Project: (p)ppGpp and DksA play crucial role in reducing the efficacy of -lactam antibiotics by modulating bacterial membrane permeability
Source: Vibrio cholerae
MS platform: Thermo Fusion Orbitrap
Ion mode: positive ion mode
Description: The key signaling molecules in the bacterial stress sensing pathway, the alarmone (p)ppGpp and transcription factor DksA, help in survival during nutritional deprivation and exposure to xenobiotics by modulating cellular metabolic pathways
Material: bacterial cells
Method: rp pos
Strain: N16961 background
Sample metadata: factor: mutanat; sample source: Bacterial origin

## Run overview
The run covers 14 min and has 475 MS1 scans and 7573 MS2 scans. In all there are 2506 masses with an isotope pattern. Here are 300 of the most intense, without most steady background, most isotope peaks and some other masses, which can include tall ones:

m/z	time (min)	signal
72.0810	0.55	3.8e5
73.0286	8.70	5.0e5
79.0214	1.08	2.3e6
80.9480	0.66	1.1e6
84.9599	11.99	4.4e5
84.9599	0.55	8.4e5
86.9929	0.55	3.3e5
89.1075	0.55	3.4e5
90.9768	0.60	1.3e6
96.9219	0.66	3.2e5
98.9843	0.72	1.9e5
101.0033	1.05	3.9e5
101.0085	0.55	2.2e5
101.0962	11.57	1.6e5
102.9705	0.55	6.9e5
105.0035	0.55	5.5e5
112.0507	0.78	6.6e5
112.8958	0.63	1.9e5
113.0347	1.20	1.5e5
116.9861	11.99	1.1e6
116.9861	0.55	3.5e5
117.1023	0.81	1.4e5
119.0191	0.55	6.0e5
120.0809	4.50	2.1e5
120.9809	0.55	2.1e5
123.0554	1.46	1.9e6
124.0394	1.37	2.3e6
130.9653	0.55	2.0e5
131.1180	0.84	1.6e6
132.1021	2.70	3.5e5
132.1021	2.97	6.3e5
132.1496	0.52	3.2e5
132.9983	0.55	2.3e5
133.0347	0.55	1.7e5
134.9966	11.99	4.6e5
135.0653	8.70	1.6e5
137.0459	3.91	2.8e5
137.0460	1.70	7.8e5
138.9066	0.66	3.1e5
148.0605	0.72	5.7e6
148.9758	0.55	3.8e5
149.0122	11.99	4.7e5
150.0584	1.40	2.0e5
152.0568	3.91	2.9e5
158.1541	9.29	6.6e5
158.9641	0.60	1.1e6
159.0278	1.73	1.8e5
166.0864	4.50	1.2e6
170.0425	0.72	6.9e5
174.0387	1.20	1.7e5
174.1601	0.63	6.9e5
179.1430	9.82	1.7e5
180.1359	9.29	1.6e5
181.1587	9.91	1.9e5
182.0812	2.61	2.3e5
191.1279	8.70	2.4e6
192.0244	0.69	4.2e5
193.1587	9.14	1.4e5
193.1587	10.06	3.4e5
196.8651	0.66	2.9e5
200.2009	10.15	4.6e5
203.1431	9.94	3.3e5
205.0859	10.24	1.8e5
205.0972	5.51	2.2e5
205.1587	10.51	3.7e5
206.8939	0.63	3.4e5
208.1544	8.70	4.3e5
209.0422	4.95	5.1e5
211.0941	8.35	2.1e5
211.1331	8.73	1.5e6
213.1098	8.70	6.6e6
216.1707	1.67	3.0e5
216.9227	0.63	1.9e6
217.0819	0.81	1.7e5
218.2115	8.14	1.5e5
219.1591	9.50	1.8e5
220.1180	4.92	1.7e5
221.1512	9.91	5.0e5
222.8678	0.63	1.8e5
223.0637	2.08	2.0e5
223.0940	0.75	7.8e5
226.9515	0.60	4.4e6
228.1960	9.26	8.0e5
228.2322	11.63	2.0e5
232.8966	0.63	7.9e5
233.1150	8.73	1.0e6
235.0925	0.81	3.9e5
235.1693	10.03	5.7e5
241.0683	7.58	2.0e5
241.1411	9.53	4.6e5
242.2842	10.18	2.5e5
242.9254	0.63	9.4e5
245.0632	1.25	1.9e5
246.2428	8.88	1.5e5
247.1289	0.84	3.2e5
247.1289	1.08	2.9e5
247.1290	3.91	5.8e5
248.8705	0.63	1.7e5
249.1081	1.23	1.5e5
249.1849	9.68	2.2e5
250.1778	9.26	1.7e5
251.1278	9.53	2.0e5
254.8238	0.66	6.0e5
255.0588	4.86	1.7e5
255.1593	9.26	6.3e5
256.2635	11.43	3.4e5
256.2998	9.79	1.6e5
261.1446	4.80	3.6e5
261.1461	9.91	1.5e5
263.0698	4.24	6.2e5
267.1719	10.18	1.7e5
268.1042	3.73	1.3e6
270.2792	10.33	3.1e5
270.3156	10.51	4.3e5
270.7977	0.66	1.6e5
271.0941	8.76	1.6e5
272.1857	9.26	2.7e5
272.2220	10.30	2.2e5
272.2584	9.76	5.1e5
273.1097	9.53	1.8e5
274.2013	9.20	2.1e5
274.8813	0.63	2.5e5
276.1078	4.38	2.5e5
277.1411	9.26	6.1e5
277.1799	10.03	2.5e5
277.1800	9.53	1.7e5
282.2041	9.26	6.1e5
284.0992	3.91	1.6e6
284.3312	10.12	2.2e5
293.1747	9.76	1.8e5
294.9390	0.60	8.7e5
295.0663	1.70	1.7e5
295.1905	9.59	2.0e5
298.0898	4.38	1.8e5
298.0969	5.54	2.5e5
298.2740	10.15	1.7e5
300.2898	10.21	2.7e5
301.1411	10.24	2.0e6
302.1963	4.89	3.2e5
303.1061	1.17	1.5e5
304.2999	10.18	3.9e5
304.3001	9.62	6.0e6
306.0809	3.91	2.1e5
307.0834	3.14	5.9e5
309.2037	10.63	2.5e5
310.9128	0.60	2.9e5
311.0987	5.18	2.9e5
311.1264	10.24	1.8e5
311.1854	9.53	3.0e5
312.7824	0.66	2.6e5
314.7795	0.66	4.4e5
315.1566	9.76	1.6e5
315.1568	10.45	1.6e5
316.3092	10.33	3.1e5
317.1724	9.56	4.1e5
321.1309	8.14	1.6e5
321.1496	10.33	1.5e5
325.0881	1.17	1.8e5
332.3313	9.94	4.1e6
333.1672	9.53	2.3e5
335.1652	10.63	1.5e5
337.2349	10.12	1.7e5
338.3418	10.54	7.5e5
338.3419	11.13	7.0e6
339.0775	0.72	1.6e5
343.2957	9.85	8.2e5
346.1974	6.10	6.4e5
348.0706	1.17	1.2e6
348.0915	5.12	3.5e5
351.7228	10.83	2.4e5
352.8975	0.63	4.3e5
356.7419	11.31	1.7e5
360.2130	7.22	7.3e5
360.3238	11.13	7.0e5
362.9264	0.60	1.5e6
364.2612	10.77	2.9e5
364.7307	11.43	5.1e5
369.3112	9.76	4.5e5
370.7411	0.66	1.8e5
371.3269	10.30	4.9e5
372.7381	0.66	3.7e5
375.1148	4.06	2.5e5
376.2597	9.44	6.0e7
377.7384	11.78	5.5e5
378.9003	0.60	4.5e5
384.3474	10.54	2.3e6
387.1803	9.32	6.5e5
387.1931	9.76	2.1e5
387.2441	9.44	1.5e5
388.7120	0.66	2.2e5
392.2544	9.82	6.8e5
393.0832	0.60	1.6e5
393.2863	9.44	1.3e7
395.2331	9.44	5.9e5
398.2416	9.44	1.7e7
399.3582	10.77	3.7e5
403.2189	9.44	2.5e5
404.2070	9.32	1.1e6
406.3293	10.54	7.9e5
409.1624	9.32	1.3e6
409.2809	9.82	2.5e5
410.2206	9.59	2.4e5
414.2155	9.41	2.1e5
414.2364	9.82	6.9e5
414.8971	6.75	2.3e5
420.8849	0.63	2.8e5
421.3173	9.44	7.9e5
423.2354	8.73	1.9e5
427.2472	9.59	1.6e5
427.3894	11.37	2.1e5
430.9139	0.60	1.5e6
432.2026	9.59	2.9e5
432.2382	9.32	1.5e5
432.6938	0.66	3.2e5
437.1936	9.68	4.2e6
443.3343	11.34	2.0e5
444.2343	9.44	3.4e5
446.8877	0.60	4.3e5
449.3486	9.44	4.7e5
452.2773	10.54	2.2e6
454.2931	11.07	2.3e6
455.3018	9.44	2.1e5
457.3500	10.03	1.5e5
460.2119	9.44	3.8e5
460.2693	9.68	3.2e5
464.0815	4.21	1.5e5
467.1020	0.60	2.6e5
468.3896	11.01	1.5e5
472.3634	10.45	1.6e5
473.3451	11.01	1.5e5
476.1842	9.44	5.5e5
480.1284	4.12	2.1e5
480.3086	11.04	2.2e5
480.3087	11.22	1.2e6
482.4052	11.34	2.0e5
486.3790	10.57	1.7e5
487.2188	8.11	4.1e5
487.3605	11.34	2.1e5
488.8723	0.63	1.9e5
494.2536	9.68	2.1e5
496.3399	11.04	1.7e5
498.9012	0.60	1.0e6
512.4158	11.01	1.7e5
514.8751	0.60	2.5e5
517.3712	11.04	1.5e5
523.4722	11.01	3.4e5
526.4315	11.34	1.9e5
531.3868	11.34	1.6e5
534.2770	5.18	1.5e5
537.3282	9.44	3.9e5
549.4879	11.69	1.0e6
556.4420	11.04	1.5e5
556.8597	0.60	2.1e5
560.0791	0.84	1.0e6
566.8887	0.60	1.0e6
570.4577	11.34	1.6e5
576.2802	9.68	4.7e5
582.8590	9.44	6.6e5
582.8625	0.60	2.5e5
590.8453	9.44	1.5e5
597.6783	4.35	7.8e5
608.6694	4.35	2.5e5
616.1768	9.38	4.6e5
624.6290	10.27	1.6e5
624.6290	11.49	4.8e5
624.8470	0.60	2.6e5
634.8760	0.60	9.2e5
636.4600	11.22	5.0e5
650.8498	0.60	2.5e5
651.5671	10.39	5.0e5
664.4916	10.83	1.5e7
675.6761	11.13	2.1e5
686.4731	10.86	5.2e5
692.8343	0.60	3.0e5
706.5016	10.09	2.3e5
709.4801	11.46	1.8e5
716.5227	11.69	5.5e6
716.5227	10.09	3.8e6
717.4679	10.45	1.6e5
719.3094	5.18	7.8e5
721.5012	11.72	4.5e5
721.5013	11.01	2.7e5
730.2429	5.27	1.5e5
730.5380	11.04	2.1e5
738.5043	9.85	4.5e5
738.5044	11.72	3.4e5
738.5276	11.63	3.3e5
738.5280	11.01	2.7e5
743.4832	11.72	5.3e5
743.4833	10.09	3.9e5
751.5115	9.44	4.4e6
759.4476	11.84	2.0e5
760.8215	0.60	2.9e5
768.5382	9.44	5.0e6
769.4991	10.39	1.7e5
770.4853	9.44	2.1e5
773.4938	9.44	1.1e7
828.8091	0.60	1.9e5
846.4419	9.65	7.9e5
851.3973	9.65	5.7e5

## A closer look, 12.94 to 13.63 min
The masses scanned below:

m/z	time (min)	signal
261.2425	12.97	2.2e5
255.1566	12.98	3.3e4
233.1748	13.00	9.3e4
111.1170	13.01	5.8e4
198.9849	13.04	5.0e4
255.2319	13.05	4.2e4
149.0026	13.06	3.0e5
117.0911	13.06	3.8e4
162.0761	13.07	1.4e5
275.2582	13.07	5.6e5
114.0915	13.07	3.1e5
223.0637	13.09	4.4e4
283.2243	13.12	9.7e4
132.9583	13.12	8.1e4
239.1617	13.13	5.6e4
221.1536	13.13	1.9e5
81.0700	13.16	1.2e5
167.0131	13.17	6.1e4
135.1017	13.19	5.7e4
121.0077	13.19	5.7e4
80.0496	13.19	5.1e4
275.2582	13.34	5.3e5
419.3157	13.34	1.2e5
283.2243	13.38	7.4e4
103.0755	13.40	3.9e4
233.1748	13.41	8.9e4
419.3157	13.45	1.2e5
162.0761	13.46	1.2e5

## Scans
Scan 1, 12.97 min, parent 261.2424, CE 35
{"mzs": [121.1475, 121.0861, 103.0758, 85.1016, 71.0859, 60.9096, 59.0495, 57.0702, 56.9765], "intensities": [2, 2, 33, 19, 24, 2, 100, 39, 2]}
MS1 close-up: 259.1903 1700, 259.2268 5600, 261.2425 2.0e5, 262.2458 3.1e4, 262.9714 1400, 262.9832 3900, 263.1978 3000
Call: Likely formula C15H32O3 ([M+H]+, ion C15H33O3+). (p = 0.97).
Peak assignments: 57.0702: C4H9+; 59.0495: C3H7O+; 71.0859: C5H11+ loss of C10H22O3; 85.1016: C6H13+ loss of C9H20O3; 103.0758: C5H11O2+ loss of C10H22O
Possible structures for C15H32O3 [M+H]+ (probability): 1-[2-(2-methoxyethoxy)ethoxy]decane, CCCCCCCCCCOCCOCCOC, p=0.45; none of these, p=0.55

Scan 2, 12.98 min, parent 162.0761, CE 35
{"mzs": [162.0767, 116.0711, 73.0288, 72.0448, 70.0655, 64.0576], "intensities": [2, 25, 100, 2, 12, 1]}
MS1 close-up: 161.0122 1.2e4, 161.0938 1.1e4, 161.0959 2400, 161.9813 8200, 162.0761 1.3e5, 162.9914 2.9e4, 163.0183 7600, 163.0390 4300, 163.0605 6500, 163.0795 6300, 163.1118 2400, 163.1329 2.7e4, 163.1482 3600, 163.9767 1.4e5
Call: Composition C6H12NO4+; not identified further. (p = 0.99).
Peak assignments: 70.0655: C4H8N+ loss of C2H4O4; 73.0288: C3H5O2+ loss of C3H7NO2; 116.0711: C5H10NO2+ loss of CH2O2; 162.0767: C6H12NO4+ (precursor)

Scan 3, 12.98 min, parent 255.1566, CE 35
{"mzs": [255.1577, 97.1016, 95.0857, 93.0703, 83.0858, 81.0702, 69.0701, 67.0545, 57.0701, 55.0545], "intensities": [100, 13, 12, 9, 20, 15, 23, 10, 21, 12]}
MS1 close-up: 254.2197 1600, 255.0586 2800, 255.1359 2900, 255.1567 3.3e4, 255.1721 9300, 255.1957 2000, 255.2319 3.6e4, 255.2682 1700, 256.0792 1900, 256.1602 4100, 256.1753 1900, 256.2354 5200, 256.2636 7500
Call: Composition C12H24NaO4+; not identified further. This ion alone may not settle the call. (p = 0.96).
Peak assignments: 55.0545: C4H7+; 57.0701: C4H9+ loss of C8H15NaO4; 67.0545: C5H7+; 69.0701: C5H9+ loss of C7H15NaO4; 81.0702: C6H9+; 83.0858: C6H11+ loss of C6H13NaO4; 93.0703: C7H9+; 95.0857: C7H11+; 97.1016: C7H13+ loss of C5H11NaO4; 255.1577: C12H24NaO4+ (precursor)

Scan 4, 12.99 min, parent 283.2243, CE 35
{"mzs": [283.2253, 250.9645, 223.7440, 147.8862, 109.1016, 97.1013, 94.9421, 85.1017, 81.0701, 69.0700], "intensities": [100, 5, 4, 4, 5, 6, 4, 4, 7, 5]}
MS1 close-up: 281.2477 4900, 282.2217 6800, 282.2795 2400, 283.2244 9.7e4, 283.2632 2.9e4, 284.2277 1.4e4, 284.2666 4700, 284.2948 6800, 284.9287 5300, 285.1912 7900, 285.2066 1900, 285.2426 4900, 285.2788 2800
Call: Likely formula C15H32O3 ([M+Na]+, ion C15H32NaO3+). This ion alone may not settle the call. (p = 0.90).
Peak assignments: 69.0700: C5H9+; 81.0701: C6H9+; 85.1017: C6H13+ loss of C9H19NaO3; 97.1013: C7H13+; 109.1016: C8H13+; 283.2253: C15H32NaO3+ (precursor)

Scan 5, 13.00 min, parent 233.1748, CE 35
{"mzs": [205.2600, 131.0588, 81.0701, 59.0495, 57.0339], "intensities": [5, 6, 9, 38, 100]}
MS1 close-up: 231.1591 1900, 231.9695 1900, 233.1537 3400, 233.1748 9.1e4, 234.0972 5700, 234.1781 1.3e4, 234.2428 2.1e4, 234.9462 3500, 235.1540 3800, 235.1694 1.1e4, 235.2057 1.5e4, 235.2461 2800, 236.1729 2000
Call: Composition C12H25O4+; not identified further. (p = 0.98).
Peak assignments: 57.0339: C3H5O+ loss of C9H20O3; 59.0495: C3H7O+ loss of C9H18O3; 81.0701: C6H9+
Possible structures (probability): C=CCOCC(C)OCC(C)OCC(C)O as [M+H]+, p=0.05; Tetrapropylene glycol, CC(O)COC(C)COC(C)COC(C)CO as [M+H-H2O]+, p=0.05; none of these, p=0.90

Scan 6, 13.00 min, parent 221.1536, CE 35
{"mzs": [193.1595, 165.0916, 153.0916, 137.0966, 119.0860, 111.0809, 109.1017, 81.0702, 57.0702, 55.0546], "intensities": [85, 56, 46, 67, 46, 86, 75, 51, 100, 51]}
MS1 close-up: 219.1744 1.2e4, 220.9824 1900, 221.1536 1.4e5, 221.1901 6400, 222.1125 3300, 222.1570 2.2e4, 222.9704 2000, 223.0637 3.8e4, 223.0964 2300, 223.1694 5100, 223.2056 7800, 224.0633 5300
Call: Composition C14H21O2+; not identified further. (p = 1.00).
Peak assignments: 55.0546: C4H7+ loss of C10H14O2; 57.0702: C4H9+ loss of C10H12O2; 81.0702: C6H9+ loss of C8H12O2; 109.1017: C8H13+ loss of C6H8O2; 111.0809: C7H11O+ loss of C7H10O; 119.0860: C9H11+ loss of C5H10O2; 137.0966: C9H13O+ loss of C5H8O; 153.0916: C9H13O2+ loss of C5H8; 165.0916: C10H13O2+ loss of C4H8; 193.1595: C13H21O+ loss of CO

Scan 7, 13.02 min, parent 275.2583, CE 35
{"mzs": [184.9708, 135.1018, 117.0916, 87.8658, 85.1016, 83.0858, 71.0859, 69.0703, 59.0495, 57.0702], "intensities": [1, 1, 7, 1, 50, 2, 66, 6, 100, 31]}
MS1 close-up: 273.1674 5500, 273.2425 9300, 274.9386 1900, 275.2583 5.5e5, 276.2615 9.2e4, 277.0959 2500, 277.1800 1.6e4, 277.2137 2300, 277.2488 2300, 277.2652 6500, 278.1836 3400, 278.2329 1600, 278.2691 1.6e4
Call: Likely formula C16H34O3 ([M+H]+, ion C16H35O3+). (p = 0.99).
Peak assignments: 57.0702: C4H9+; 59.0495: C3H7O+; 69.0703: C5H9+; 71.0859: C5H11+; 85.1016: C6H13+ loss of C10H22O3; 117.0916: C6H13O2+ loss of C10H22O
Possible structures for C16H34O3 [M+H]+ (probability): 1-(1-decoxypropan-2-yloxy)propan-2-ol, CCCCCCCCCCOCC(C)OCC(C)O, p=0.11; CC(C)CCCC(C)CCOCC(C)OCC(C)O (in silico), p=0.08; none of these, p=0.81

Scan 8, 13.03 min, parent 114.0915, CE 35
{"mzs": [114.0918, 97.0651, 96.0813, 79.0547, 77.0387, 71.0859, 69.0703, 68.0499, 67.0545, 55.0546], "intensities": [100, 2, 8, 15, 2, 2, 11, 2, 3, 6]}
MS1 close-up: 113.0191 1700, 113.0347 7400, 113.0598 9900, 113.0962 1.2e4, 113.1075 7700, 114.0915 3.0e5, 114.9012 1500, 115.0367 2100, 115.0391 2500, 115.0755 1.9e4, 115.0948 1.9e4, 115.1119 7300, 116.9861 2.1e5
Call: Composition C6H12NO+; not identified further. (p = 1.00).
Peak assignments: 55.0546: C4H7+ loss of C2H5NO; 67.0545: C5H7+ loss of CH5NO; 68.0499: C4H6N+ loss of C2H6O; 69.0703: C5H9+ loss of CH3NO; 71.0859: C5H11+ loss of HNCO; 79.0547: C6H7+ loss of H2O + NH3; 96.0813: C6H10N+ loss of H2O; 97.0651: C6H9O+ loss of NH3; 114.0918: C6H12NO+ (precursor)

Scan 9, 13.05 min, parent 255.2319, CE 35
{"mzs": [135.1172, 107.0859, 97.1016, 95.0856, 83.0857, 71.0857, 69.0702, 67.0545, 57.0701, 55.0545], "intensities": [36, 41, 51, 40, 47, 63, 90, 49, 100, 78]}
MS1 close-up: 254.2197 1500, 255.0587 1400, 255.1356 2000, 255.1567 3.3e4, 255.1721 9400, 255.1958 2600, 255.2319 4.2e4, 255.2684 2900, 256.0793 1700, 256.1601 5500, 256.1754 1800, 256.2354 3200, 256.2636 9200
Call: Composition C16H31O2+; not identified further. (p = 1.00).
Peak assignments: 55.0545: C4H7+; 57.0701: C4H9+ loss of C12H22O2; 67.0545: C5H7+ loss of C11H24O2; 69.0702: C5H9+ loss of C11H22O2; 71.0857: C5H11+ loss of C11H20O2; 83.0857: C6H11+ loss of C10H20O2; 95.0856: C7H11+ loss of C9H20O2; 97.1016: C7H13+ loss of C9H18O2; 107.0859: C8H11+; 135.1172: C10H15+

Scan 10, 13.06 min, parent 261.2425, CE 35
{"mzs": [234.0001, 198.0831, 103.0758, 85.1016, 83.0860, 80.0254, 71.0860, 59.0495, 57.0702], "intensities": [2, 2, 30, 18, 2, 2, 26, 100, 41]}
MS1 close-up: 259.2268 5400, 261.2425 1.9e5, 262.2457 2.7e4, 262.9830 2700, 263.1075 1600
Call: Likely formula C15H32O3 ([M+H]+, ion C15H33O3+). (p = 0.97). Class: Organooxygen compounds.
Peak assignments: 57.0702: C4H9+; 59.0495: C3H7O+; 71.0860: C5H11+ loss of C10H22O3; 85.1016: C6H13+ loss of C9H20O3; 103.0758: C5H11O2+ loss of C10H22O
Possible structures for C15H32O3 [M+H]+ (probability): 1-[2-(2-methoxyethoxy)ethoxy]decane, CCCCCCCCCCOCCOCCOC, p=0.45; none of these, p=0.55

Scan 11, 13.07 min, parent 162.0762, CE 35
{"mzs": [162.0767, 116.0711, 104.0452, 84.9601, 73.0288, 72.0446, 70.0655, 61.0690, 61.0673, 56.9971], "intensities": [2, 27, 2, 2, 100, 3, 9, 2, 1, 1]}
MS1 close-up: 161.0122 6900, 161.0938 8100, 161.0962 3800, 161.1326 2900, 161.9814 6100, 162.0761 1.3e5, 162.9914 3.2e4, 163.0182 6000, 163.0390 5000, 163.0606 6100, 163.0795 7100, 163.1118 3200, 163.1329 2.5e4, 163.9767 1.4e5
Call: Composition C6H12NO4+; not identified further. (p = 0.99).
Peak assignments: 70.0655: C4H8N+ loss of C2H4O4; 73.0288: C3H5O2+ loss of C3H7NO2; 116.0711: C5H10NO2+ loss of CH2O2; 162.0767: C6H12NO4+ (precursor)

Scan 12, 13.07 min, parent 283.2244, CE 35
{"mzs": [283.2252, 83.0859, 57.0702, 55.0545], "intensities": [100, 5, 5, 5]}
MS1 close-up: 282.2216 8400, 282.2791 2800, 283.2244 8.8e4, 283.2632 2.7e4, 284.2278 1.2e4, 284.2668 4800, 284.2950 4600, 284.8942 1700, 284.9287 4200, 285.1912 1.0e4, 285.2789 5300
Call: Likely formula C15H32O3 ([M+Na]+, ion C15H32NaO3+). This ion alone may not settle the call. (p = 0.90).
Peak assignments: 55.0545: C4H7+; 57.0702: C4H9+; 83.0859: C6H11+; 283.2252: C15H32NaO3+ (precursor)

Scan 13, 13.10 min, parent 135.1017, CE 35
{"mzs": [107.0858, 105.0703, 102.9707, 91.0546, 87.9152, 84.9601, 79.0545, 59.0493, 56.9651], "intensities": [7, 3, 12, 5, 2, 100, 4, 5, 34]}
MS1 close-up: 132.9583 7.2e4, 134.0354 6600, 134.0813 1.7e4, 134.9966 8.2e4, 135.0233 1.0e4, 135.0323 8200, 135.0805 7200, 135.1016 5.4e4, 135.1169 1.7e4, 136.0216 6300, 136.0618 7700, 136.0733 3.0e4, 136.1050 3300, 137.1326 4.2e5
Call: Tentative composition C6H15O3+. Much of the strong signal is not assigned to this ion. The spectrum may be mixed.

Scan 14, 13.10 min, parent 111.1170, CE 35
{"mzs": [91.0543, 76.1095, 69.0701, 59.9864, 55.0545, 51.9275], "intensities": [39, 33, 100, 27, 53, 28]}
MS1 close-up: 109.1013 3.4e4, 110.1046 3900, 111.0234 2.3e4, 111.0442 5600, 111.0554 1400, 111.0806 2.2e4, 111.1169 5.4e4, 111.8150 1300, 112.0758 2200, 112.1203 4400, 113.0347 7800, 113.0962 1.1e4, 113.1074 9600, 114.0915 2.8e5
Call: Composition C8H15+; not identified further. This scan alone may not settle the call. (p = 0.98).
Peak assignments: 55.0545: C4H7+ loss of C4H8; 69.0701: C5H9+ loss of C3H6

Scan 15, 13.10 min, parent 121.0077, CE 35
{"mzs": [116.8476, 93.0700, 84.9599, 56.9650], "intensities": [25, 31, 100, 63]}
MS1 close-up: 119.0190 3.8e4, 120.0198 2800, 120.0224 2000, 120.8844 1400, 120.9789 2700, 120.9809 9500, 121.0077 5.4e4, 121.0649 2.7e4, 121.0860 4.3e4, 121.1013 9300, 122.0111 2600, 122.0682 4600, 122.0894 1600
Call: Probably not a sample metabolite as such: calcium adduct ion, CaC4H5N2+. This scan alone may not settle the call. (p = 0.90) The spectrum may be mixed.

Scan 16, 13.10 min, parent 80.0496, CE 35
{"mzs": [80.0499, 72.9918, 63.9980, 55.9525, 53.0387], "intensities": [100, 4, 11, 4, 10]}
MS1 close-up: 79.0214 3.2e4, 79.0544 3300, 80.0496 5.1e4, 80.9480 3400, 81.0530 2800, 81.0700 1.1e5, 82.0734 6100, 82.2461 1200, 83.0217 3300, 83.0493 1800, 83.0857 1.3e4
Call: Tentative composition C5H6N+.

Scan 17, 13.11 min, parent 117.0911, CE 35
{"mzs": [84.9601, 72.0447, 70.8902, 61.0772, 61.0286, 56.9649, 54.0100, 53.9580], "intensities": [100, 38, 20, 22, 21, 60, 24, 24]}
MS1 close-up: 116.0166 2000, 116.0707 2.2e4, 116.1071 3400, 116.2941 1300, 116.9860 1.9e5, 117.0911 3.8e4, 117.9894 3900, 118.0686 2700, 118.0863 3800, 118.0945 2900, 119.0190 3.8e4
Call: Likely formula C6H12O2 ([M+H]+, ion C6H13O2+). Much of the strong signal is not assigned to this ion. The spectrum may be mixed.

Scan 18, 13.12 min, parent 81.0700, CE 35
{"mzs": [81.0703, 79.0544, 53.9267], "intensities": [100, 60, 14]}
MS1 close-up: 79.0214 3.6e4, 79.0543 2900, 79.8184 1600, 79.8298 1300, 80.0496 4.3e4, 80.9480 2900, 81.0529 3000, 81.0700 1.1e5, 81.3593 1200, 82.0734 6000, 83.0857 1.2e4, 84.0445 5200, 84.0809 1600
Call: Composition C6H9+; not identified further. This scan alone may not settle the call.

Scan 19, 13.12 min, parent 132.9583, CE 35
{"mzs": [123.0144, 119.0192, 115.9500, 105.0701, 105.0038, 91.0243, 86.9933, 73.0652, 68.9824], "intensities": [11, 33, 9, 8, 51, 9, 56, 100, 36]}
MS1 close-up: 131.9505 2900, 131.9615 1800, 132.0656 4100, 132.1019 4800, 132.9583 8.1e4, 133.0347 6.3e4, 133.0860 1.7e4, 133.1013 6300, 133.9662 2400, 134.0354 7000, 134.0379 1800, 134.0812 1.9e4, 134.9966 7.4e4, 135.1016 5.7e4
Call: No formula scored well. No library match. The spectrum may be mixed.

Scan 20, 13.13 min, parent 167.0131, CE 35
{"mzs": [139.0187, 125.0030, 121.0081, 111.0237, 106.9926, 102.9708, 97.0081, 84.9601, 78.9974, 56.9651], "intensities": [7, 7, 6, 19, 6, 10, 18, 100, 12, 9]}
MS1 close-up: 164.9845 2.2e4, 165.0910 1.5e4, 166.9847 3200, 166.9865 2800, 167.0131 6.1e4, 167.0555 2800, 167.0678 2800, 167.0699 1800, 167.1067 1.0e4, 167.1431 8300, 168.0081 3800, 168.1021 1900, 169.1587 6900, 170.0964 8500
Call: Probably not a sample metabolite as such: calcium adduct ion, CaC5H7N2O2+. (p = 0.70)

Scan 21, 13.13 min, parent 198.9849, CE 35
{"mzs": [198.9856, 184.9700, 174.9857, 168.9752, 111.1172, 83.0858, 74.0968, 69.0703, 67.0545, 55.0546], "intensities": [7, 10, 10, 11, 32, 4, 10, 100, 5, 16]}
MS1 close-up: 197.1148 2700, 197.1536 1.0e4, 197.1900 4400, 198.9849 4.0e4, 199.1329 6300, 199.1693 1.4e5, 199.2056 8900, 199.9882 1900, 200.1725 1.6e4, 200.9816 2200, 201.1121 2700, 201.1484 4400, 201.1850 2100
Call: No formula scored well. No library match. The spectrum may be mixed.

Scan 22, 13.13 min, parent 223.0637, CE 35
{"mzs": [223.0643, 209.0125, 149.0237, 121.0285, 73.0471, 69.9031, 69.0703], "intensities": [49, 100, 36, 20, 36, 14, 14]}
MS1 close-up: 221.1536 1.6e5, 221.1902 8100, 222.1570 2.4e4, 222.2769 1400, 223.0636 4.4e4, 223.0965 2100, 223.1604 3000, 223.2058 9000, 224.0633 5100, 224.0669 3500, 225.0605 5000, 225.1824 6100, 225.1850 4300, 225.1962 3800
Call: Small ions: 69.0703 C5H9+. No formula scored well. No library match.

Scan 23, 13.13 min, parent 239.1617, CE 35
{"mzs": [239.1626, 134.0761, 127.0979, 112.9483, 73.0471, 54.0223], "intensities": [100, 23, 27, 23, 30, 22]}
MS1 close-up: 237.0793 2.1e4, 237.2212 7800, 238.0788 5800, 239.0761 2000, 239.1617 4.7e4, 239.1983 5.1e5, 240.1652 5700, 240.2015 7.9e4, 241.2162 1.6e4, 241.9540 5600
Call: Reads as siloxane background ion. This scan alone may not settle the call. (p = 0.93) The spectrum may be mixed.

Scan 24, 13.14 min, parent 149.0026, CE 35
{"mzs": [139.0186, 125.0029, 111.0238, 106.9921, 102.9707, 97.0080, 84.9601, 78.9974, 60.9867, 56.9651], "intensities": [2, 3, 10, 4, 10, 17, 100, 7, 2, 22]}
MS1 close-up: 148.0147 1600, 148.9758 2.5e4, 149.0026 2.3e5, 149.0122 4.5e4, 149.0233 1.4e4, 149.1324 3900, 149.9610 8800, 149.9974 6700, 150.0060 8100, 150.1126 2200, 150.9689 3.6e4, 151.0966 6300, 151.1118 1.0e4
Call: Probably not a sample metabolite as such: calcium adduct ion, CaC5H5N2O+. (p = 0.70)

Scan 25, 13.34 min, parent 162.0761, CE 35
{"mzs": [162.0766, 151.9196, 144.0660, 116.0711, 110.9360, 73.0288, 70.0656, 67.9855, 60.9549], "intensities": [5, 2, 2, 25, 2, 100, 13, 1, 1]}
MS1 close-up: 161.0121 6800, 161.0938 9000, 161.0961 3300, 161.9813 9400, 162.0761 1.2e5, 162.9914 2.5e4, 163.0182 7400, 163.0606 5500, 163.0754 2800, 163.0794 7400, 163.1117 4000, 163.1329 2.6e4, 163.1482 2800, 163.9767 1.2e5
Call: Composition C6H12NO4+; not identified further. (p = 0.99).
Peak assignments: 70.0656: C4H8N+ loss of C2H4O4; 73.0288: C3H5O2+ loss of C3H7NO2; 116.0711: C5H10NO2+ loss of CH2O2; 162.0766: C6H12NO4+ (precursor)

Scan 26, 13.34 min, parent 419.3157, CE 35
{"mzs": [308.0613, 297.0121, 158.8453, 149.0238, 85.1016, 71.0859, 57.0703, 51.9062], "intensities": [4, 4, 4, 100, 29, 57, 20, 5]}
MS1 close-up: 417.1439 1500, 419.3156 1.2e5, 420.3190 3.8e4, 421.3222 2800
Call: C26H43O4+ fits the precursor's mass; [M+H]+ of C26H42O4. Structure not assigned.
Peak assignments: 57.0703: C4H9+; 71.0859: C5H11+; 85.1016: C6H13+; 149.0238: C8H5O3+

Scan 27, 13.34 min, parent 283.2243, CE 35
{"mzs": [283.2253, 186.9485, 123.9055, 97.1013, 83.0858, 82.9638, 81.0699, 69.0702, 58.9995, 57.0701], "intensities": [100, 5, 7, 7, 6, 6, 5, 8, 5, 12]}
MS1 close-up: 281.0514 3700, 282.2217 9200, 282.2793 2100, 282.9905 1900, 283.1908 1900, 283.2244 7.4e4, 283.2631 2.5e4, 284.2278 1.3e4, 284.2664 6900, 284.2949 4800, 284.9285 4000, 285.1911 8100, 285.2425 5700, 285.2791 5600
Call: Likely formula C15H32O3 ([M+Na]+, ion C15H32NaO3+). (p = 0.90). Class: Organooxygen compounds. This ion alone may not settle the call.
Peak assignments: 57.0701: C4H9+; 69.0702: C5H9+; 81.0699: C6H9+; 83.0858: C6H11+; 97.1013: C7H13+; 283.2253: C15H32NaO3+ (precursor)

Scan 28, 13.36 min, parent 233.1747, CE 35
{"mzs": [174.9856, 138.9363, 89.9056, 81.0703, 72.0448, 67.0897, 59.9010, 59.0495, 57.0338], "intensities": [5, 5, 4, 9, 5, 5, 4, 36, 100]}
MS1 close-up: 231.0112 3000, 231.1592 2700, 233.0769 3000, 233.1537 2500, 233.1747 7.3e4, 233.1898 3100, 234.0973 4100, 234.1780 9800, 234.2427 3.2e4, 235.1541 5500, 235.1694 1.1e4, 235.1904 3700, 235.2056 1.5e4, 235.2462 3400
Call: Composition C12H25O4+; not identified further. (p = 0.98).
Peak assignments: 57.0338: C3H5O+ loss of C9H20O3; 59.0495: C3H7O+ loss of C9H18O3; 81.0703: C6H9+
Possible structures (probability): C=CCOCC(C)OCC(C)OCC(C)O as [M+H]+, p=0.05; Tetrapropylene glycol, CC(O)COC(C)COC(C)COC(C)CO as [M+H-H2O]+, p=0.05; none of these, p=0.90

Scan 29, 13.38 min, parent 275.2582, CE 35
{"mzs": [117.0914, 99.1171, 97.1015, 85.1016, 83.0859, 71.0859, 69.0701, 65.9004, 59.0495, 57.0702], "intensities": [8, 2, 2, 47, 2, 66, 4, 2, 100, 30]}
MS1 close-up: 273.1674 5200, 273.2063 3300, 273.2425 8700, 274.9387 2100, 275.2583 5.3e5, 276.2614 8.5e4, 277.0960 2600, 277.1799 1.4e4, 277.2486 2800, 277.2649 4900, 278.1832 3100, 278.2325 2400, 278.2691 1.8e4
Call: Likely formula C16H34O3 ([M+H]+, ion C16H35O3+). (p = 0.99).
Peak assignments: 57.0702: C4H9+; 59.0495: C3H7O+; 71.0859: C5H11+; 85.1016: C6H13+ loss of C10H22O3; 117.0914: C6H13O2+ loss of C10H22O
Possible structures for C16H34O3 [M+H]+ (probability): 1-(1-decoxypropan-2-yloxy)propan-2-ol, CCCCCCCCCCOCC(C)OCC(C)O, p=0.11; CC(C)CCCC(C)CCOCC(C)OCC(C)O (in silico), p=0.08; none of these, p=0.81

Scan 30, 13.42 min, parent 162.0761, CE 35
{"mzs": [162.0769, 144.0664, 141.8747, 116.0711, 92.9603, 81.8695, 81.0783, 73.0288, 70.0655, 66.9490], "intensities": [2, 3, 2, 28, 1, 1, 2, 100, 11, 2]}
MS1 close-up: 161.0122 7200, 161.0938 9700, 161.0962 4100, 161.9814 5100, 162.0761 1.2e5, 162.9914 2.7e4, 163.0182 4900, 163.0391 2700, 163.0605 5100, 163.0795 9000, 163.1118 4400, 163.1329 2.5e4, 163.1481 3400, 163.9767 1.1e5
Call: Composition C6H12NO4+; not identified further. (p = 0.99).
Peak assignments: 70.0655: C4H8N+ loss of C2H4O4; 73.0288: C3H5O2+ loss of C3H7NO2; 116.0711: C5H10NO2+ loss of CH2O2; 162.0769: C6H12NO4+ (precursor)

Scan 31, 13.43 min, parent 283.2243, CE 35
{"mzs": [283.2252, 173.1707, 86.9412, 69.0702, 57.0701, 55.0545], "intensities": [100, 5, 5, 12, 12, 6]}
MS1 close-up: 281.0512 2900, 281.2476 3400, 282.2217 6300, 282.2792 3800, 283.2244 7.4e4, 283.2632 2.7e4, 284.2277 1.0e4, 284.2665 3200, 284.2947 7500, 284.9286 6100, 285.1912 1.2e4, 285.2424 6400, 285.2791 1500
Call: Likely formula C15H32O3 ([M+Na]+, ion C15H32NaO3+). This ion alone may not settle the call. (p = 0.90).
Peak assignments: 55.0545: C4H7+; 57.0701: C4H9+; 69.0702: C5H9+; 283.2252: C15H32NaO3+ (precursor)

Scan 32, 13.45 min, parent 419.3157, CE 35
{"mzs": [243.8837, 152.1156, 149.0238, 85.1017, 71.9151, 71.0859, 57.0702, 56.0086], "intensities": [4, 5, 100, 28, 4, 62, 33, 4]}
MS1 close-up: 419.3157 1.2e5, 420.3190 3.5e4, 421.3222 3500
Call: C26H43O4+ fits the precursor's mass; [M+H]+ of C26H42O4. Structure not assigned.
Peak assignments: 57.0702: C4H9+; 71.0859: C5H11+; 85.1017: C6H13+; 149.0238: C8H5O3+

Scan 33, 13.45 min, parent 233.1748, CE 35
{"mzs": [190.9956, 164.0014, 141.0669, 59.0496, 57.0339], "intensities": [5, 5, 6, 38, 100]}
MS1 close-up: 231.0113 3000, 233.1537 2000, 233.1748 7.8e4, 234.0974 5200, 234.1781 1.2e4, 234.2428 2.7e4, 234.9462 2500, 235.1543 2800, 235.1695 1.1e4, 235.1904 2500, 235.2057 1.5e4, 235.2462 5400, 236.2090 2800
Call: Composition C12H25O4+; not identified further. (p = 0.96).
Peak assignments: 57.0339: C3H5O+ loss of C9H20O3; 59.0496: C3H7O+ loss of C9H18O3
Possible structures (probability): 3-[3-(3-prop-2-enoxypropoxy)propoxy]propan-1-ol, C=CCOCCCOCCCOCCCO as [M+H]+, p=0.06; Tetrapropylene glycol, CC(O)COC(C)COC(C)COC(C)CO as [M+H-H2O]+, p=0.06; CC=COC(C)COCC(C)OCC(C)O as [M+H]+ (in silico), p=0.03; none of these, p=0.85

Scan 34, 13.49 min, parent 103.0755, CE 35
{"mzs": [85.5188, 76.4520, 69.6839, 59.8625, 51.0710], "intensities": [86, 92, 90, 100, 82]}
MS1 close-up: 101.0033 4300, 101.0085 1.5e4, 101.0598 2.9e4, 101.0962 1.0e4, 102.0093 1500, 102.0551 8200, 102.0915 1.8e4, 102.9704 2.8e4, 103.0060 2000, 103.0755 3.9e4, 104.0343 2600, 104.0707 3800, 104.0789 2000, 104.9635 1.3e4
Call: Tentative composition C5H11O2+. This scan alone may not settle the call. Much of the strong signal is not assigned to this ion.

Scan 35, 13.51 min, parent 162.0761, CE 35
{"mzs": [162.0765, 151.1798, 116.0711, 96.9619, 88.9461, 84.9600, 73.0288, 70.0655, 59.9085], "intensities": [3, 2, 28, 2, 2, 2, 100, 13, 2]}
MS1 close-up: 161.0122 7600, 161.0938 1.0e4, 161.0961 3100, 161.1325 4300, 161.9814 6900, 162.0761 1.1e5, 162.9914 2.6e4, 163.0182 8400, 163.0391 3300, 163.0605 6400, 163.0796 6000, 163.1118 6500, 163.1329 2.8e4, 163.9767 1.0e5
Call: Composition C6H12NO4+; not identified further. (p = 0.99).
Peak assignments: 70.0655: C4H8N+ loss of C2H4O4; 73.0288: C3H5O2+ loss of C3H7NO2; 116.0711: C5H10NO2+ loss of CH2O2; 162.0765: C6H12NO4+ (precursor)

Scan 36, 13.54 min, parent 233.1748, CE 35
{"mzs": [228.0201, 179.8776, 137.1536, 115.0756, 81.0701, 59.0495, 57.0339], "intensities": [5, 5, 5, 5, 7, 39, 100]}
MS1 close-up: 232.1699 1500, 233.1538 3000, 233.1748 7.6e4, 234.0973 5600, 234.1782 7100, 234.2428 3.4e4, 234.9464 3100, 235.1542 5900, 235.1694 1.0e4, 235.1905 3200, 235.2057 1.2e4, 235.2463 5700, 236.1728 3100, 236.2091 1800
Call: Composition C12H25O4+; not identified further. (p = 0.98).
Peak assignments: 57.0339: C3H5O+ loss of C9H20O3; 59.0495: C3H7O+ loss of C9H18O3; 81.0701: C6H9+; 115.0756: C6H11O2+ loss of C6H14O2
Possible structures (probability): C=CCOCC(C)OCC(C)OCC(C)O as [M+H]+, p=0.05; Tetrapropylene glycol, CC(O)COC(C)COC(C)COC(C)CO as [M+H-H2O]+, p=0.05; none of these, p=0.90

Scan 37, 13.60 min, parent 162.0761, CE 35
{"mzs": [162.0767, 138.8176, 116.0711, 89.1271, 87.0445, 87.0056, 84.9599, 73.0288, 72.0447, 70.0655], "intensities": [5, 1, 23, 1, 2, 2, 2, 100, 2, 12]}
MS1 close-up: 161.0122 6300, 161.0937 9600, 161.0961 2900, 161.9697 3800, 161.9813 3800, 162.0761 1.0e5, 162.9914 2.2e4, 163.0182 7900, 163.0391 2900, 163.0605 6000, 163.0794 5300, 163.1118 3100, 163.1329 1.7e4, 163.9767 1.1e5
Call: Composition C6H12NO4+; not identified further. (p = 0.99).
Peak assignments: 70.0655: C4H8N+ loss of C2H4O4; 73.0288: C3H5O2+ loss of C3H7NO2; 116.0711: C5H10NO2+ loss of CH2O2; 162.0767: C6H12NO4+ (precursor)

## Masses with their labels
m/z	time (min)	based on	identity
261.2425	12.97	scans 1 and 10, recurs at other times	probably C15H32O3 [M+H]+ (perhaps background, or a peak's tail)
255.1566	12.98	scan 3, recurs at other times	probably C12H24NaO4+ (perhaps background, or a peak's tail)
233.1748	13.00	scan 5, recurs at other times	C12H25O4+ (perhaps background, or a peak's tail)
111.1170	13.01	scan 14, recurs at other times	probably C8H15+ (perhaps background, or a peak's tail)
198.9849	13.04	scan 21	not assigned
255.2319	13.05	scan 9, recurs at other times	C16H31O2+ (perhaps background, or a peak's tail)
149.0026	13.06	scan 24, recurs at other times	probably a calcium adduct ion (perhaps background, or a peak's tail)
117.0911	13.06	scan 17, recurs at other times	probably C6H12O2 [M+H]+ (the spectrum may be mixed) (perhaps background, or a peak's tail)
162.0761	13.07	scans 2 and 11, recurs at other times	C6H12NO4+ (perhaps background, or a peak's tail)
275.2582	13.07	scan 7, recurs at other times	probably C16H34O3 [M+H]+ (perhaps background, or a peak's tail)
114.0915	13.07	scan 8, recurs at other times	C6H12NO+ (perhaps background, or a peak's tail)
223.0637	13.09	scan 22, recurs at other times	not assigned (perhaps background, or a peak's tail)
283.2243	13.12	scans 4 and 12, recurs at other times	probably C15H32O3 [M+Na]+ (perhaps background, or a peak's tail)
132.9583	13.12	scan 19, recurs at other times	not assigned (perhaps background, or a peak's tail)
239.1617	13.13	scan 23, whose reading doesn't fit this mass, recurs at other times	not assigned (perhaps background, or a peak's tail)
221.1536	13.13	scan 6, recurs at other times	C14H21O2+ (perhaps background, or a peak's tail)
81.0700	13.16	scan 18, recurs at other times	probably C6H9+ (perhaps background, or a peak's tail)
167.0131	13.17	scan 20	probably a calcium adduct ion
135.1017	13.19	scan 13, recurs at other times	tentatively C6H15O3+ (the spectrum may be mixed) (perhaps background, or a peak's tail)
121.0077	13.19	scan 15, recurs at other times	probably a calcium adduct ion (perhaps background, or a peak's tail)
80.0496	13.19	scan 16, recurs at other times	tentatively C5H6N+ (perhaps background, or a peak's tail)
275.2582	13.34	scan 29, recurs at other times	probably C16H34O3 [M+H]+ (perhaps background, or a peak's tail)
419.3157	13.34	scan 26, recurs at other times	probably C26H42O4 [M+H]+ (perhaps background, or a peak's tail)
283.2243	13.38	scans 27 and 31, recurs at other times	probably C15H32O3 [M+Na]+ (perhaps background, or a peak's tail)
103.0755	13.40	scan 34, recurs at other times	tentatively C5H11O2+ (the spectrum may be mixed) (perhaps background, or a peak's tail)
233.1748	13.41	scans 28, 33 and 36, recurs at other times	C12H25O4+ (perhaps background, or a peak's tail)
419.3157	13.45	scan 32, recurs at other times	probably C26H42O4 [M+H]+ (perhaps background, or a peak's tail)
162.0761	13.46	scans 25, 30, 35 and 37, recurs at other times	C6H12NO4+ (perhaps background, or a peak's tail)